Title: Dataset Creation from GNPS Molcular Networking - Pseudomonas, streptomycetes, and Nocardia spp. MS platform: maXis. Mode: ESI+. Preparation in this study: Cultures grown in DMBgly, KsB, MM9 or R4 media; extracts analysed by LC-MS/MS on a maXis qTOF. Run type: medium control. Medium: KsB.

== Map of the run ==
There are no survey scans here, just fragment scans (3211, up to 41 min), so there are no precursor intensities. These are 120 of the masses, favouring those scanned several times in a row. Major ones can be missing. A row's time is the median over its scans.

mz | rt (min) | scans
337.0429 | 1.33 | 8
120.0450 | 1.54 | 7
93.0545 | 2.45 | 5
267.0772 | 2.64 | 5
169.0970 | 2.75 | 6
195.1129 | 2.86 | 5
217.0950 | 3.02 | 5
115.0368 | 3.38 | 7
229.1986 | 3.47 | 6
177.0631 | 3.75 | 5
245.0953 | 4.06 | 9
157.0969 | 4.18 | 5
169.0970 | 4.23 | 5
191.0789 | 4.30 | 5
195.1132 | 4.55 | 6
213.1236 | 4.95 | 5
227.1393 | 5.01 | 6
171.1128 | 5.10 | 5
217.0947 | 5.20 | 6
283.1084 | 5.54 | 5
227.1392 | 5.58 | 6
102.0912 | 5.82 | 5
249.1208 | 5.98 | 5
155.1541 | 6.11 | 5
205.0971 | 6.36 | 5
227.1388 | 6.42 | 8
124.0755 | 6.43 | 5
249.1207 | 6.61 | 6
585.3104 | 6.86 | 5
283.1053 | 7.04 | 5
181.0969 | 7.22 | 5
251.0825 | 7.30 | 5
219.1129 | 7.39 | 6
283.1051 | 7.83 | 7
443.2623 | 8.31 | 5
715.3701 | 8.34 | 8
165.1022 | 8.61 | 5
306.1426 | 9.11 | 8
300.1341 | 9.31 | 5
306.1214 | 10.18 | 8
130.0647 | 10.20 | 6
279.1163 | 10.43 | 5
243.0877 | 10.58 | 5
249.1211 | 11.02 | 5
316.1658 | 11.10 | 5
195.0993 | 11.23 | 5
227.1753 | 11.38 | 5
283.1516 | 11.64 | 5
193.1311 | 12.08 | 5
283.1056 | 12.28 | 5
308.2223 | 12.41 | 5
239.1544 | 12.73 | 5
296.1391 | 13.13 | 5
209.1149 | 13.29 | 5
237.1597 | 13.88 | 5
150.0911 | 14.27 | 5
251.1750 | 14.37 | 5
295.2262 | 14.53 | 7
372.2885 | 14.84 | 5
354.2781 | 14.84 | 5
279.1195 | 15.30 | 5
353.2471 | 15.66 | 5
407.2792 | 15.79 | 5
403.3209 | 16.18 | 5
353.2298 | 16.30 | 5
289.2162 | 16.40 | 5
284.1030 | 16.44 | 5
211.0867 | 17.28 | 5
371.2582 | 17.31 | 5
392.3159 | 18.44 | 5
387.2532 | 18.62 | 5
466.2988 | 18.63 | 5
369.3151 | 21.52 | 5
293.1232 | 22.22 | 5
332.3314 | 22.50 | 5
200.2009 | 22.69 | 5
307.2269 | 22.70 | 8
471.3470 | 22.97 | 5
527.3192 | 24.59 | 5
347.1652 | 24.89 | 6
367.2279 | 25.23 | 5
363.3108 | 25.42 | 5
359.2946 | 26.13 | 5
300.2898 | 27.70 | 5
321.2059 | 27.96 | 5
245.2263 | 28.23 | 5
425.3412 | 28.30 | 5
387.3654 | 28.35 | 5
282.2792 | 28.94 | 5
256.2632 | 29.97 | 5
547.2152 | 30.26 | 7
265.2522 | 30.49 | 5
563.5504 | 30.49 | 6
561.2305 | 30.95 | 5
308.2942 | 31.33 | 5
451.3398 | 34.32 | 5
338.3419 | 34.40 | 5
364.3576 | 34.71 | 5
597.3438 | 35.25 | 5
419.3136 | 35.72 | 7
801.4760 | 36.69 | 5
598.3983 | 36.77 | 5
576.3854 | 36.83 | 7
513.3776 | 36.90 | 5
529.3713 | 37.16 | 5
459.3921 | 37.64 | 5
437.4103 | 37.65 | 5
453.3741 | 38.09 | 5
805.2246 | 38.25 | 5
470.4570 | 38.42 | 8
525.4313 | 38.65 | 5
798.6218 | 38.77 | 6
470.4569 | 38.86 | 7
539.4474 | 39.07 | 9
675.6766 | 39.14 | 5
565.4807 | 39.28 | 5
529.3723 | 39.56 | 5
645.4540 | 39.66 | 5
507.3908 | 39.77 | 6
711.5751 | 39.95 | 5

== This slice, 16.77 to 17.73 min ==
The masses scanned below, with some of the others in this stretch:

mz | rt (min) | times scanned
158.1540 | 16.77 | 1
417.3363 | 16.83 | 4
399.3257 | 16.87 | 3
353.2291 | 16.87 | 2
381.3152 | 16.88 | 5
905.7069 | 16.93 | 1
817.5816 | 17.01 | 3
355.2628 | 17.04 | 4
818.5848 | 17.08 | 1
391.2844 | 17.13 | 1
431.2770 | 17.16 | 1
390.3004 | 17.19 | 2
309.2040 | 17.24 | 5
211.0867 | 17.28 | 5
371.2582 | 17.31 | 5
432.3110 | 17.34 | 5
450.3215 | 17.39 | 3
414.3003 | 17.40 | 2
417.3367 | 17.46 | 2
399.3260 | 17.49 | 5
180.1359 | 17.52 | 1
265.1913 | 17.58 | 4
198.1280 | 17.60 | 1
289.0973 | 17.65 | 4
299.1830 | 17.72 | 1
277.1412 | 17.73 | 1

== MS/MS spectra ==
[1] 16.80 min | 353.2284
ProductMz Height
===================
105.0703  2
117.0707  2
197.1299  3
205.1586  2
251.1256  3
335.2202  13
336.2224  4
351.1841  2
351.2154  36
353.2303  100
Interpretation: By mass alone: 117.0707 C9H9+, 105.0703 C8H9+.

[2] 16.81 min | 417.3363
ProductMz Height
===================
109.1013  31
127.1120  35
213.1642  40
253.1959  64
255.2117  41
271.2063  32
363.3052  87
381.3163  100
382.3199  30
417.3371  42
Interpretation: Ion formula C27H45O3+; adduct and structure open. Confidence 1.00. Likely class: Steroids and steroid derivatives.
Assigned peaks:
- m/z 417.3371 C27H45O3+ (precursor)
- m/z 381.3163 C27H41O+ (2 H2O lost)
- m/z 363.3052 C27H39+ (3 H2O lost)
- m/z 271.2063 C19H27O+
- m/z 255.2117 C19H27+
- m/z 213.1642 C16H21+
- m/z 127.1120 C8H15O+
- m/z 109.1013 C8H13+

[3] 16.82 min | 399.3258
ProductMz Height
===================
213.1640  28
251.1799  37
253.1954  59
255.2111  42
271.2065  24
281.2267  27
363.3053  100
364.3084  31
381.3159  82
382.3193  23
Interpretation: Ion formula C27H43O2+; adduct and structure open. Confidence 0.99. Likely class: Steroids and steroid derivatives.
Assigned peaks:
- m/z 381.3159 C27H41O+ (H2O lost)
- m/z 363.3053 C27H39+ (2 H2O lost)
- m/z 281.2267 C21H29+
- m/z 271.2065 C19H27O+
- m/z 255.2111 C19H27+
- m/z 253.1954 C19H25+
- m/z 213.1640 C16H21+

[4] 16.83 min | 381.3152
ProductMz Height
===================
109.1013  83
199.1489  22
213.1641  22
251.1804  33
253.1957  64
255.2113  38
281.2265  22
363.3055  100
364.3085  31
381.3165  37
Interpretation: Ion formula C27H41O+; adduct and structure open. Confidence 0.99.
Assigned peaks:
- m/z 381.3165 C27H41O+ (precursor)
- m/z 363.3055 C27H39+ (H2O lost)
- m/z 281.2265 C21H29+
- m/z 255.2113 C19H27+
- m/z 253.1957 C19H25+
- m/z 251.1804 C19H23+
- m/z 213.1641 C16H21+
- m/z 199.1489 C15H19+
- m/z 109.1013 C8H13+

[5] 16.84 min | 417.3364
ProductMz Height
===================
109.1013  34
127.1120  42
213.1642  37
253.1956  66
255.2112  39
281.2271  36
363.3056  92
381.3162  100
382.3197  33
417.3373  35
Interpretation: Ion formula C27H45O3+; adduct and structure open. Confidence 1.00. Likely class: Steroids and steroid derivatives.
Assigned peaks:
- m/z 417.3373 C27H45O3+ (precursor)
- m/z 381.3162 C27H41O+ (2 H2O lost)
- m/z 363.3056 C27H39+ (3 H2O lost)
- m/z 255.2112 C19H27+
- m/z 213.1642 C16H21+
- m/z 127.1120 C8H15O+
- m/z 109.1013 C8H13+

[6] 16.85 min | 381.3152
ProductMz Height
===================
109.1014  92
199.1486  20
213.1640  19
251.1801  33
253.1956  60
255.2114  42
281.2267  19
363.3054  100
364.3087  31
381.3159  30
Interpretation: Ion formula C27H41O+; adduct and structure open. Confidence 0.99.
Assigned peaks:
- m/z 381.3159 C27H41O+ (precursor)
- m/z 363.3054 C27H39+ (H2O lost)
- m/z 281.2267 C21H29+
- m/z 255.2114 C19H27+
- m/z 253.1956 C19H25+
- m/z 251.1801 C19H23+
- m/z 213.1640 C16H21+
- m/z 199.1486 C15H19+
- m/z 109.1014 C8H13+

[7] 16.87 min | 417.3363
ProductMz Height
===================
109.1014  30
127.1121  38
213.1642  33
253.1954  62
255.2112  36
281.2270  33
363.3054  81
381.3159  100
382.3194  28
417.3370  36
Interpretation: Ion formula C27H45O3+; adduct and structure open. Confidence 1.00. Likely class: Steroids and steroid derivatives.
Assigned peaks:
- m/z 417.3370 C27H45O3+ (precursor)
- m/z 381.3159 C27H41O+ (2 H2O lost)
- m/z 363.3054 C27H39+ (3 H2O lost)
- m/z 255.2112 C19H27+
- m/z 213.1642 C16H21+
- m/z 127.1121 C8H15O+
- m/z 109.1014 C8H13+

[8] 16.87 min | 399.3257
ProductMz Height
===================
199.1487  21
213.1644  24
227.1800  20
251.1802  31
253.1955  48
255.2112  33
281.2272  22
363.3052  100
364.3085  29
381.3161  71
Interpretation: Ion formula C27H43O2+; adduct and structure open. Confidence 0.99. Likely class: Steroids and steroid derivatives.
Assigned peaks:
- m/z 381.3161 C27H41O+ (H2O lost)
- m/z 363.3052 C27H39+ (2 H2O lost)
- m/z 281.2272 C21H29+
- m/z 255.2112 C19H27+
- m/z 253.1955 C19H25+
- m/z 227.1800 C17H23+
- m/z 213.1644 C16H21+
- m/z 199.1487 C15H19+

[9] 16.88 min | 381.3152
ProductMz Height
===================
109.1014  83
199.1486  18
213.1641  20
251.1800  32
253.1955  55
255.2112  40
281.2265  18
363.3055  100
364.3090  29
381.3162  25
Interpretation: Ion formula C27H41O+; adduct and structure open. Confidence 0.99.
Assigned peaks:
- m/z 381.3162 C27H41O+ (precursor)
- m/z 363.3055 C27H39+ (H2O lost)
- m/z 281.2265 C21H29+
- m/z 255.2112 C19H27+
- m/z 253.1955 C19H25+
- m/z 251.1800 C19H23+
- m/z 213.1641 C16H21+
- m/z 199.1486 C15H19+
- m/z 109.1014 C8H13+

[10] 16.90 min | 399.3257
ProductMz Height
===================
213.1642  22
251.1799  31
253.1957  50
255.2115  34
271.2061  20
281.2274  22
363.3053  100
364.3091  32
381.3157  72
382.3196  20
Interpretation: Ion formula C27H43O2+; adduct and structure open. Confidence 0.99. Likely class: Steroids and steroid derivatives.
Assigned peaks:
- m/z 381.3157 C27H41O+ (H2O lost)
- m/z 363.3053 C27H39+ (2 H2O lost)
- m/z 281.2274 C21H29+
- m/z 271.2061 C19H27O+
- m/z 255.2115 C19H27+
- m/z 253.1957 C19H25+
- m/z 213.1642 C16H21+

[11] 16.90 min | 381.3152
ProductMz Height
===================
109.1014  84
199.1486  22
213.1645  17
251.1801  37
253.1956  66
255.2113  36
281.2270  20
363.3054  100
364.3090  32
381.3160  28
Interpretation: Ion formula C27H41O+; adduct and structure open. Confidence 0.99.
Assigned peaks:
- m/z 381.3160 C27H41O+ (precursor)
- m/z 363.3054 C27H39+ (H2O lost)
- m/z 281.2270 C21H29+
- m/z 255.2113 C19H27+
- m/z 253.1956 C19H25+
- m/z 251.1801 C19H23+
- m/z 213.1645 C16H21+
- m/z 199.1486 C15H19+
- m/z 109.1014 C8H13+

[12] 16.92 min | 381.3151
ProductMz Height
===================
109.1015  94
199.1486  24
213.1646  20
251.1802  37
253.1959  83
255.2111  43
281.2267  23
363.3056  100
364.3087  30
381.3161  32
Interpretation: Ion formula C27H41O+; adduct and structure open. Confidence 0.99.
Assigned peaks:
- m/z 381.3161 C27H41O+ (precursor)
- m/z 363.3056 C27H39+ (H2O lost)
- m/z 281.2267 C21H29+
- m/z 255.2111 C19H27+
- m/z 253.1959 C19H25+
- m/z 251.1802 C19H23+
- m/z 213.1646 C16H21+
- m/z 199.1486 C15H19+
- m/z 109.1015 C8H13+

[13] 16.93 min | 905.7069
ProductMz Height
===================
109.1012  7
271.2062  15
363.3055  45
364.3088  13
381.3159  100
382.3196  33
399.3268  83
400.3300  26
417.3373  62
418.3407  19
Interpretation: 5beta-Bufol, C27H48O5, [2M+H]+, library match (level 2). SMILES CC(CCCC(C)(O)CO)C1CCC2C3C(O)CC4CC(O)CCC4(C)C3CC(O)C12C. Compound class: Lipids and lipid-like molecules > Steroids and steroid derivatives.
Assigned peaks:
- m/z 417.3373 C27H45O3+
- m/z 399.3268 C27H43O2+
- m/z 381.3159 C27H41O+
- m/z 363.3055 C27H39+
- m/z 271.2062 C19H27O+
- m/z 109.1012 C8H13+

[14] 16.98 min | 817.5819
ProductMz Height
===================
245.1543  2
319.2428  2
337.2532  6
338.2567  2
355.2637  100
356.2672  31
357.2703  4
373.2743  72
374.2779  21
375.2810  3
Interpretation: Ion formula C48H81O10+; adduct and structure open. Confidence 1.00. Likely class: Steroids and steroid derivatives.
Assigned peaks:
- m/z 373.2743 C24H37O3+
- m/z 355.2637 C24H35O2+
- m/z 337.2532 C24H33O+

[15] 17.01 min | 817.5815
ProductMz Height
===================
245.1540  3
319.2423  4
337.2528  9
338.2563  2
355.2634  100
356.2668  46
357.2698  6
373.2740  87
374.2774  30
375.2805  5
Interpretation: Ion formula C48H81O10+; adduct and structure open. Confidence 1.00. Likely class: Steroids and steroid derivatives.
Assigned peaks:
- m/z 373.2740 C24H37O3+
- m/z 355.2634 C24H35O2+
- m/z 337.2528 C24H33O+

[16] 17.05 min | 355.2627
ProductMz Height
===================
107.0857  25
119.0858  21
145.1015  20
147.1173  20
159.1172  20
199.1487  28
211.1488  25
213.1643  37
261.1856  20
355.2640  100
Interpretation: Ion formula C24H35O2+; adduct and structure open. Confidence 1.00. Likely class: Steroids and steroid derivatives.
Assigned peaks:
- m/z 355.2640 C24H35O2+ (precursor)
- m/z 261.1856 C17H25O2+ (C7H10 lost)
- m/z 213.1643 C16H21+
- m/z 211.1488 C16H19+
- m/z 199.1487 C15H19+
- m/z 159.1172 C12H15+
- m/z 147.1173 C11H15+
- m/z 145.1015 C11H13+
- m/z 119.0858 C9H11+
- m/z 107.0857 C8H11+

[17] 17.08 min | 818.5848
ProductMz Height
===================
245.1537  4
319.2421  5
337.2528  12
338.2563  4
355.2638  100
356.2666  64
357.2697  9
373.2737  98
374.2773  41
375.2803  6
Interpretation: Ion formula C48H81O10+; adduct and structure open. What was isolated is the M+1 isotope of that ion. Confidence 0.95.

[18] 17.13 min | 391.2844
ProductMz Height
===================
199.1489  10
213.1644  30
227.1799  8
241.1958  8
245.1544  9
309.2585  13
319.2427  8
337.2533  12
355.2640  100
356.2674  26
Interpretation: Level 2: cholic acid | C24H40O5 | [M+H-H2O]+ | CC(CCC(=O)O)C1CCC2C3C(O)CC4CC(O)CCC4(C)C3CC(O)C12C The isomer CC(CCC(=O)O)C1CCC2(O)C3C(O)CC4CC(O)CCC4(C)C3CCC12C fits about as well. Belongs to Lipids and lipid-like molecules / Steroids and steroid derivatives.
Assigned peaks:
- m/z 355.2640 C24H35O2+ (2 H2O lost)
- m/z 337.2533 C24H33O+ (3 H2O lost)
- m/z 319.2427 C24H31+
- m/z 309.2585 C23H33+
- m/z 245.1544 C16H21O2+
- m/z 241.1958 C18H25+
- m/z 227.1799 C17H23+
- m/z 213.1644 C16H21+
- m/z 199.1489 C15H19+

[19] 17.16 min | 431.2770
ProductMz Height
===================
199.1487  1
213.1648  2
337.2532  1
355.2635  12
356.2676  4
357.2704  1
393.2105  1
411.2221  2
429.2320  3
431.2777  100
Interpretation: Comes out with scan 18, and the two masses fit one molecule, C24H40O5, as [M+H-H2O]+ there and [M+Na]+ here. cholic acid, CC(CCC(=O)O)C1CCC2C3C(O)CC4CC(O)CCC4(C)C3CC(O)C12C or a close isomer (C24H40O5, [M+Na]+). Confidence 0.91. Likely class: Steroids and steroid derivatives.
Assigned peaks:
- m/z 431.2777 C24H40NaO5+ (precursor)
- m/z 355.2635 C24H35O2+
- m/z 337.2532 C24H33O+
- m/z 213.1648 C16H21+
- m/z 199.1487 C15H19+
Candidates for C24H40O5 [M+Na]+, with the chance of each:
- cholic acid, CC(CCC(=O)O)C1CCC2C3C(O)CC4CC(O)CCC4(C)C3CC(O)C12C (38%)
- 1,3,12-Trihydroxycholan-24-oic acid, CC(CCC(=O)O)C1CCC2C3CCC4CC(O)CC(O)C4(C)C3CC(O)C12C (9%)
- 3alpha,11beta,12beta-Trihydroxy-5beta-cholan-24-oic Acid, CC(CCC(=O)O)C1CCC2C3CCC4CC(O)CCC4(C)C3C(O)C(O)C12C (7%)
- 3alpha,12alpha,15alpha-Trihydroxy-5beta-cholan-24-oic Acid, CC(CCC(=O)O)C1CC(O)C2C3CCC4CC(O)CCC4(C)C3CC(O)C12C (5%)
- 3alpha,12alpha,16alpha-Trihydroxy-5beta-cholan-24-oic Acid, CC(CCC(=O)O)C1C(O)CC2C3CCC4CC(O)CCC4(C)C3CC(O)C21C (4%)
- something else (37%)

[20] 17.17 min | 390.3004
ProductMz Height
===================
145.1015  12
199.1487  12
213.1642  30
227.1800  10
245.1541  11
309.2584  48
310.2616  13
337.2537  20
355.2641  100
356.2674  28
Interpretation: Ion formula C24H40NO3+; adduct and structure open. Confidence 0.99. Likely class: Steroids and steroid derivatives.
Assigned peaks:
- m/z 355.2641 C24H35O2+ (H2O + NH3 lost)
- m/z 337.2537 C24H33O+ (2 H2O + NH3 lost)
- m/z 309.2584 C23H33+
- m/z 245.1541 C16H21O2+
- m/z 227.1800 C17H23+
- m/z 213.1642 C16H21+
- m/z 199.1487 C15H19+
- m/z 145.1015 C11H13+

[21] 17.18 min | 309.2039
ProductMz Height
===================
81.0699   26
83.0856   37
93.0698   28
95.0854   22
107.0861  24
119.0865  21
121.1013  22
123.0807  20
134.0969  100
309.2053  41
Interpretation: By mass alone: 134.0969 C9H12N+, 107.0861 C8H11+, 95.0854 C7H11+, 93.0698 C7H9+, 83.0856 C6H11+, 81.0699 C6H9+.

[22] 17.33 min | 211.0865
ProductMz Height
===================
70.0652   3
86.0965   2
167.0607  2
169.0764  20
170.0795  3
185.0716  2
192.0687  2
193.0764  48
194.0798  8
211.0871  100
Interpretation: Neutral formula C13H10N2O ([M+H]+); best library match 1-acetyl beta carboline, SMILES CC(=O)c1nccc2c1[nH]c1ccccc12. Class: Harmala alkaloids.
Assigned peaks:
- m/z 211.0871 C13H11N2O+ (precursor)
- m/z 193.0764 C13H9N2+ (H2O lost)
- m/z 185.0716 C11H9N2O+ (C2H2 lost)
- m/z 169.0764 C11H9N2+ (C2H2O lost)
- m/z 167.0607 C11H7N2+ (C2H4O lost)

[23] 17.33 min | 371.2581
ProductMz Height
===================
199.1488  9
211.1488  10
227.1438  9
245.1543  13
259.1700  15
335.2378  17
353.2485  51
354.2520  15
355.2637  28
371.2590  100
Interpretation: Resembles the [M+H-2H2O]+ spectrum of cholic acid (CC(CCC(=O)O)C1CCC2C3C(O)CC4CC(O)CCC4(C)C3CC(O)C12C, m/z 373.2737); the precursor differs by -H2. (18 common, 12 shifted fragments) That gives C24H35O3+. The link is tentative.
Assigned peaks:
- m/z 371.2590 C24H35O3+ (precursor)
- m/z 353.2485 C24H33O2+ (H2O lost)
- m/z 335.2378 C24H31O+ (2 H2O lost)
- m/z 259.1700 C17H23O2+
- m/z 245.1543 C16H21O2+
- m/z 227.1438 C16H19O+
- m/z 211.1488 C16H19+
- m/z 199.1488 C15H19+

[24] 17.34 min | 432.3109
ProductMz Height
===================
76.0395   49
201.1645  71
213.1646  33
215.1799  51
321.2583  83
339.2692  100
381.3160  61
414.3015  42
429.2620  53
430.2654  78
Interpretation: Glycoursodeoxycholic acid, CC(CCC(=O)NCC(=O)O)C1CCC2C3C(O)CC4CC(O)CCC4(C)C3CCC12C or a close isomer (C26H43NO5, [M+H-H2O]+). Confidence 0.93. Likely class: Steroids and steroid derivatives.
Assigned peaks:
- m/z 414.3015 C26H40NO3+ (H2O lost)
- m/z 339.2692 C24H35O+ (C2H7NO3 lost)
- m/z 321.2583 C24H33+
- m/z 215.1799 C16H23+
- m/z 213.1646 C16H21+
- m/z 201.1645 C15H21+
- m/z 76.0395 C2H6NO2+
Candidates for C26H43NO5 [M+H-H2O]+, with the chance of each:
- Glycoursodeoxycholic acid, CC(CCC(=O)NCC(=O)O)C1CCC2C3C(O)CC4CC(O)CCC4(C)C3CCC12C (48%)
- Glycohyodeoxycholic acid, CC(CCC(=O)NCC(=O)O)C1CCC2C3CC(O)C4CC(O)CCC4(C)C3CCC12C (3%)
- glycodeoxycholic acid, CC(CCC(=O)NCC(=O)O)C1CCC2C3CCC4CC(O)CCC4(C)C3CC(O)C12C (3%)
- something else (46%)

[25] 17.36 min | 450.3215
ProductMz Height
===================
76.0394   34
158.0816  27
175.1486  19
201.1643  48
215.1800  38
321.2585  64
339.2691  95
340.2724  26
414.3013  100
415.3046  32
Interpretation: Likely Glycoursodeoxycholic acid, CC(CCC(=O)NCC(=O)O)C1CCC2C3C(O)CC4CC(O)CCC4(C)C3CCC12C (C26H43NO5, [M+H]+). Confidence 0.82. Likely class: Steroids and steroid derivatives.
Assigned peaks:
- m/z 414.3013 C26H40NO3+ (2 H2O lost)
- m/z 339.2691 C24H35O+
- m/z 321.2585 C24H33+
- m/z 215.1800 C16H23+
- m/z 201.1643 C15H21+
- m/z 175.1486 C13H19+
- m/z 158.0816 C7H12NO3+
- m/z 76.0394 C2H6NO2+
Candidates for C26H43NO5 [M+H]+, with the chance of each:
- Glycoursodeoxycholic acid, CC(CCC(=O)NCC(=O)O)C1CCC2C3C(O)CC4CC(O)CCC4(C)C3CCC12C (82%)
- glycodeoxycholic acid, CC(CCC(=O)NCC(=O)O)C1CCC2C3CCC4CC(O)CCC4(C)C3CC(O)C12C (3%)
- something else (15%)

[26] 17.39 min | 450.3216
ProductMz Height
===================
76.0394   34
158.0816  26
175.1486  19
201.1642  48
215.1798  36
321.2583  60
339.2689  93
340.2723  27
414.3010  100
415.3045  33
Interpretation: Likely Glycoursodeoxycholic acid, CC(CCC(=O)NCC(=O)O)C1CCC2C3C(O)CC4CC(O)CCC4(C)C3CCC12C (C26H43NO5, [M+H]+). Confidence 0.82. Likely class: Steroids and steroid derivatives.
Assigned peaks:
- m/z 414.3010 C26H40NO3+ (2 H2O lost)
- m/z 339.2689 C24H35O+
- m/z 321.2583 C24H33+
- m/z 215.1798 C16H23+
- m/z 201.1642 C15H21+
- m/z 175.1486 C13H19+
- m/z 158.0816 C7H12NO3+
- m/z 76.0394 C2H6NO2+
Candidates for C26H43NO5 [M+H]+, with the chance of each:
- Glycoursodeoxycholic acid, CC(CCC(=O)NCC(=O)O)C1CCC2C3C(O)CC4CC(O)CCC4(C)C3CCC12C (82%)
- glycodeoxycholic acid, CC(CCC(=O)NCC(=O)O)C1CCC2C3CCC4CC(O)CCC4(C)C3CC(O)C12C (3%)
- something else (15%)

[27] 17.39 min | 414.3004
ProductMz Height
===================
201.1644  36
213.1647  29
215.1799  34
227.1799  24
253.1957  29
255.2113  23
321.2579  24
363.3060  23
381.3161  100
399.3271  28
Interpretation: Comes out with scan 24, and the two masses fit one molecule, C26H43NO5, as [M+H-H2O]+ there and [M+H-2H2O]+ here. So this ion is probably C26H40NO3+.
Assigned peaks:
- m/z 321.2579 C24H33+ (C2H7NO3 lost)
- m/z 255.2113 C19H27+
- m/z 253.1957 C19H25+
- m/z 227.1799 C17H23+
- m/z 215.1799 C16H23+
- m/z 213.1647 C16H21+
- m/z 201.1644 C15H21+

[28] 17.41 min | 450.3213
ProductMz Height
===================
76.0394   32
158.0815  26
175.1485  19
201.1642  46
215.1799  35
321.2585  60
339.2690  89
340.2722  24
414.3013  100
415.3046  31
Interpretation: Formula C26H43NO5, ion [M+H]+. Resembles Glycoursodeoxycholic acid (C1CC2C3C(O)CC4CC(O)CCC4(C)C3CCC2(C)C1C(C)CCC(=O)NCC(=O)O) but not peak for peak; possibly an isomer. Could also be glycodeoxycholic acid (CC(CCC(=O)NCC(=O)O)C1CCC2C3CCC4CC(O)CCC4(C)C3CC(O)C12C). Class: Lipids and lipid-like molecules > Steroids and steroid derivatives.
Assigned peaks:
- m/z 414.3013 C26H40NO3+ (2 H2O lost)
- m/z 339.2690 C24H35O+
- m/z 321.2585 C24H33+
- m/z 215.1799 C16H23+
- m/z 201.1642 C15H21+
- m/z 175.1485 C13H19+
- m/z 158.0815 C7H12NO3+
- m/z 76.0394 C2H6NO2+

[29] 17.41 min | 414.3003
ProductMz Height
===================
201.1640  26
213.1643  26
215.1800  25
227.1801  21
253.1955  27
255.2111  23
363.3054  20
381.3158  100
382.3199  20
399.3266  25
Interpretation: Elutes with scan 24, and together they fit one molecule, C26H43NO5, as [M+H-H2O]+ there and [M+H-2H2O]+ here. So this ion is probably C26H40NO3+.
Assigned peaks:
- m/z 255.2111 C19H27+
- m/z 253.1955 C19H25+
- m/z 227.1801 C17H23+
- m/z 215.1800 C16H23+
- m/z 213.1643 C16H21+
- m/z 201.1640 C15H21+

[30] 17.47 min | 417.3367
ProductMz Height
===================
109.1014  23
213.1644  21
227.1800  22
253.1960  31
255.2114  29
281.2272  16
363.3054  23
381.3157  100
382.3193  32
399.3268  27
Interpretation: Likely formula C27H48O5 ([M+H-2H2O]+, ion C27H45O3+). Confidence 0.86. Likely class: Steroids and steroid derivatives.
Assigned peaks:
- m/z 399.3268 C27H43O2+ (H2O lost)
- m/z 381.3157 C27H41O+ (2 H2O lost)
- m/z 363.3054 C27H39+ (3 H2O lost)
- m/z 255.2114 C19H27+
- m/z 227.1800 C17H23+
- m/z 213.1644 C16H21+
- m/z 109.1014 C8H13+
Candidates for C27H48O5 [M+H-2H2O]+, with the chance of each:
- CC(CO)CC(O)CC(C)C1CCC2C3C(O)CC4CC(O)CCC4(C)C3CC(O)C12C (6%)
- Latimerol, CC(CCCC(CO)CO)C1CCC2C3C(O)CC4CC(O)CCC4(C)C3CC(O)C12C (5%)
- 5beta-Bufol, CC(CCCC(C)(O)CO)C1CCC2C3C(O)CC4CC(O)CCC4(C)C3CC(O)C12C (4%)
- something else (85%)

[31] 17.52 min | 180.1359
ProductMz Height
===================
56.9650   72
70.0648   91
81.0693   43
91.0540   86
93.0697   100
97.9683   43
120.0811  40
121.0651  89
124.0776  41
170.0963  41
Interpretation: Ion formula C9H19NNaO+; adduct and structure open. Another ion of the same compound would help confirm this. Some main peaks are unassigned, so the spectrum may be mixed.

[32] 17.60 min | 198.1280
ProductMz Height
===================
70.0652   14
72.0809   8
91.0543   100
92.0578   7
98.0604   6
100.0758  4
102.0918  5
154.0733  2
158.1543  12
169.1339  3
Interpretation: Ion formula C14H16N+; adduct and structure open. Confidence 1.00.
Assigned peaks:
- m/z 91.0543 C7H7+
- m/z 72.0809 C4H10N+
- m/z 70.0652 C4H8N+

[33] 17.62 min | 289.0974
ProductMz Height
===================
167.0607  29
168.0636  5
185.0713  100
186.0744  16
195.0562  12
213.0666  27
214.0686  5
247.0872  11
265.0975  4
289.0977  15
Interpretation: Likely formula C18H12N2O2 ([M+H]+, ion C18H13N2O2+). Confidence 0.77.
Assigned peaks:
- m/z 289.0977 C18H13N2O2+ (precursor)
- m/z 247.0872 C16H11N2O+ (C2H2O lost)
- m/z 213.0666 C12H9N2O2+ (C6H4 lost)
- m/z 195.0562 C12H7N2O+ (C6H6O lost)
- m/z 185.0713 C11H9N2O+
- m/z 167.0607 C11H7N2+
Candidates for C18H12N2O2 [M+H]+, with the chance of each:
- Eudistomin y1, O=C(c1ccc(O)cc1)c1nccc2c1[nH]c1ccccc12 (45%)
- something else (55%)

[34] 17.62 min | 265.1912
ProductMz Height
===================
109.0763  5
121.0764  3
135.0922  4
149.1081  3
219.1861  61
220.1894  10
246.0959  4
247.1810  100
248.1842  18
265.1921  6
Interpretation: Ion formula C15H25N2O2+; adduct and structure open. Confidence 1.00.
Assigned peaks:
- m/z 265.1921 C15H25N2O2+ (precursor)
- m/z 247.1810 C15H23N2O+ (H2O lost)
- m/z 219.1861 C14H23N2+ (CH2O2 lost)
- m/z 109.0763 C6H9N2+

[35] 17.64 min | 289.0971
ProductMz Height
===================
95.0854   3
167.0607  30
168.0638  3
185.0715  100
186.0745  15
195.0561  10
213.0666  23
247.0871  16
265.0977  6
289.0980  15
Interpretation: Likely formula C18H12N2O2 ([M+H]+, ion C18H13N2O2+). Confidence 0.77.
Assigned peaks:
- m/z 289.0980 C18H13N2O2+ (precursor)
- m/z 247.0871 C16H11N2O+ (C2H2O lost)
- m/z 213.0666 C12H9N2O2+ (C6H4 lost)
- m/z 195.0561 C12H7N2O+ (C6H6O lost)
- m/z 185.0715 C11H9N2O+
- m/z 167.0607 C11H7N2+
Candidates for C18H12N2O2 [M+H]+, with the chance of each:
- Eudistomin y1, O=C(c1ccc(O)cc1)c1nccc2c1[nH]c1ccccc12 (45%)
- something else (55%)

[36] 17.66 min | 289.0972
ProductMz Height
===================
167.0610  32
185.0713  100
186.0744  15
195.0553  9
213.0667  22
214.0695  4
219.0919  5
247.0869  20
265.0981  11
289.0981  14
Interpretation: Likely formula C18H12N2O2 ([M+H]+, ion C18H13N2O2+). Confidence 0.77.
Assigned peaks:
- m/z 289.0981 C18H13N2O2+ (precursor)
- m/z 247.0869 C16H11N2O+ (C2H2O lost)
- m/z 219.0919 C15H11N2+ (C3H2O2 lost)
- m/z 213.0667 C12H9N2O2+ (C6H4 lost)
- m/z 195.0553 C12H7N2O+ (C6H6O lost)
- m/z 185.0713 C11H9N2O+
- m/z 167.0610 C11H7N2+
Candidates for C18H12N2O2 [M+H]+, with the chance of each:
- Eudistomin y1, O=C(c1ccc(O)cc1)c1nccc2c1[nH]c1ccccc12 (45%)
- something else (55%)

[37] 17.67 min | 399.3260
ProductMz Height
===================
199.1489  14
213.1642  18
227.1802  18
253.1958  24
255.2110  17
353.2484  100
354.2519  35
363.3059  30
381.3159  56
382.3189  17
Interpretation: Ion formula C27H43O2+; adduct and structure open. Confidence 0.98. Likely class: Steroids and steroid derivatives.
Assigned peaks:
- m/z 381.3159 C27H41O+ (H2O lost)
- m/z 363.3059 C27H39+ (2 H2O lost)
- m/z 255.2110 C19H27+
- m/z 253.1958 C19H25+
- m/z 227.1802 C17H23+
- m/z 213.1642 C16H21+
- m/z 199.1489 C15H19+

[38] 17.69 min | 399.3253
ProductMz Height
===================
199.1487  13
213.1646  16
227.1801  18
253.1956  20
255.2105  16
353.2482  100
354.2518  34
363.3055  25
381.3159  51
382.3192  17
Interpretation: Ion formula C27H43O2+; adduct and structure open. Confidence 0.98. Likely class: Steroids and steroid derivatives.
Assigned peaks:
- m/z 381.3159 C27H41O+ (H2O lost)
- m/z 363.3055 C27H39+ (2 H2O lost)
- m/z 255.2105 C19H27+
- m/z 253.1956 C19H25+
- m/z 227.1801 C17H23+
- m/z 213.1646 C16H21+
- m/z 199.1487 C15H19+

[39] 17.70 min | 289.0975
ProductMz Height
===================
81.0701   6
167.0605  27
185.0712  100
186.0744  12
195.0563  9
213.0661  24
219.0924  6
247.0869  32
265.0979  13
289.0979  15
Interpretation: Likely formula C18H12N2O2 ([M+H]+, ion C18H13N2O2+). Confidence 0.76.
Assigned peaks:
- m/z 289.0979 C18H13N2O2+ (precursor)
- m/z 247.0869 C16H11N2O+ (C2H2O lost)
- m/z 219.0924 C15H11N2+ (C3H2O2 lost)
- m/z 213.0661 C12H9N2O2+ (C6H4 lost)
- m/z 195.0563 C12H7N2O+ (C6H6O lost)
- m/z 185.0712 C11H9N2O+
- m/z 167.0605 C11H7N2+
Candidates for C18H12N2O2 [M+H]+, with the chance of each:
- Eudistomin y1, O=C(c1ccc(O)cc1)c1nccc2c1[nH]c1ccccc12 (45%)
- something else (55%)

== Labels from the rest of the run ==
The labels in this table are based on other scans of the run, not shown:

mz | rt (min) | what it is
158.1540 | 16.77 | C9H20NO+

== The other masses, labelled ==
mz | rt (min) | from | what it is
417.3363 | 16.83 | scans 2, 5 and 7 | C27H45O3+
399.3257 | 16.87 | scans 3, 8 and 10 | C27H43O2+
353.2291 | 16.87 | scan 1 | unknown
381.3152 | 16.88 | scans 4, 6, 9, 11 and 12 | C27H41O+
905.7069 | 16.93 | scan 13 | putatively 5beta-Bufol, C27H48O5 [2M+H]+
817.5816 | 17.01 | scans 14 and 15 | C48H81O10+
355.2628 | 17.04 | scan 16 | C24H35O2+
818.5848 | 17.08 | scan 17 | perhaps an isotope peak of C48H81O10+
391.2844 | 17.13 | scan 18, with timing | probably [M+H-H2O]+ of the molecule that gives 431.2770 (cholic acid or an isomer)
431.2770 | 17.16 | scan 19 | cholic acid or an isomer, C24H40O5 [M+Na]+
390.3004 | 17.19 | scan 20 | C24H40NO3+
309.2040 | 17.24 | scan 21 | unknown
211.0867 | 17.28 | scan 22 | putatively 1-acetyl beta carboline, C13H10N2O [M+H]+
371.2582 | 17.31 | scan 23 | C24H35O3+
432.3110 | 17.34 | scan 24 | Glycoursodeoxycholic acid or an isomer, C26H43NO5 [M+H-H2O]+
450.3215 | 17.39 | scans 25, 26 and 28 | likely Glycoursodeoxycholic acid, C26H43NO5 [M+H]+
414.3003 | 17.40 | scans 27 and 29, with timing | probably [M+H-2H2O]+ of the molecule that gives 450.3215 (likely Glycoursodeoxycholic acid)
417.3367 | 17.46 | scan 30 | probably C27H48O5 [M+H-2H2O]+
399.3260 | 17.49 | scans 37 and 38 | C27H43O2+
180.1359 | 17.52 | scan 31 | probably C9H19NNaO+ (the spectrum may be mixed)
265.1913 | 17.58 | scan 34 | C15H25N2O2+
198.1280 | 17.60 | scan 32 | C14H16N+
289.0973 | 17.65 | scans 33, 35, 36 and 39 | probably C18H12N2O2 [M+H]+
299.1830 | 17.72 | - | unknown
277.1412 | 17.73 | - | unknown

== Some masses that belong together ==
- At 17.16 min, 2 masses probably come from one molecule, cholic acid or an isomer (C24H40O5): 431.2770 [M+Na]+ and 391.2844 [M+H-H2O]+.
- At 17.39 min, 2 masses probably come from one molecule, likely Glycoursodeoxycholic acid (C26H43NO5): 450.3215 [M+H]+ and 414.3003 [M+H-2H2O]+.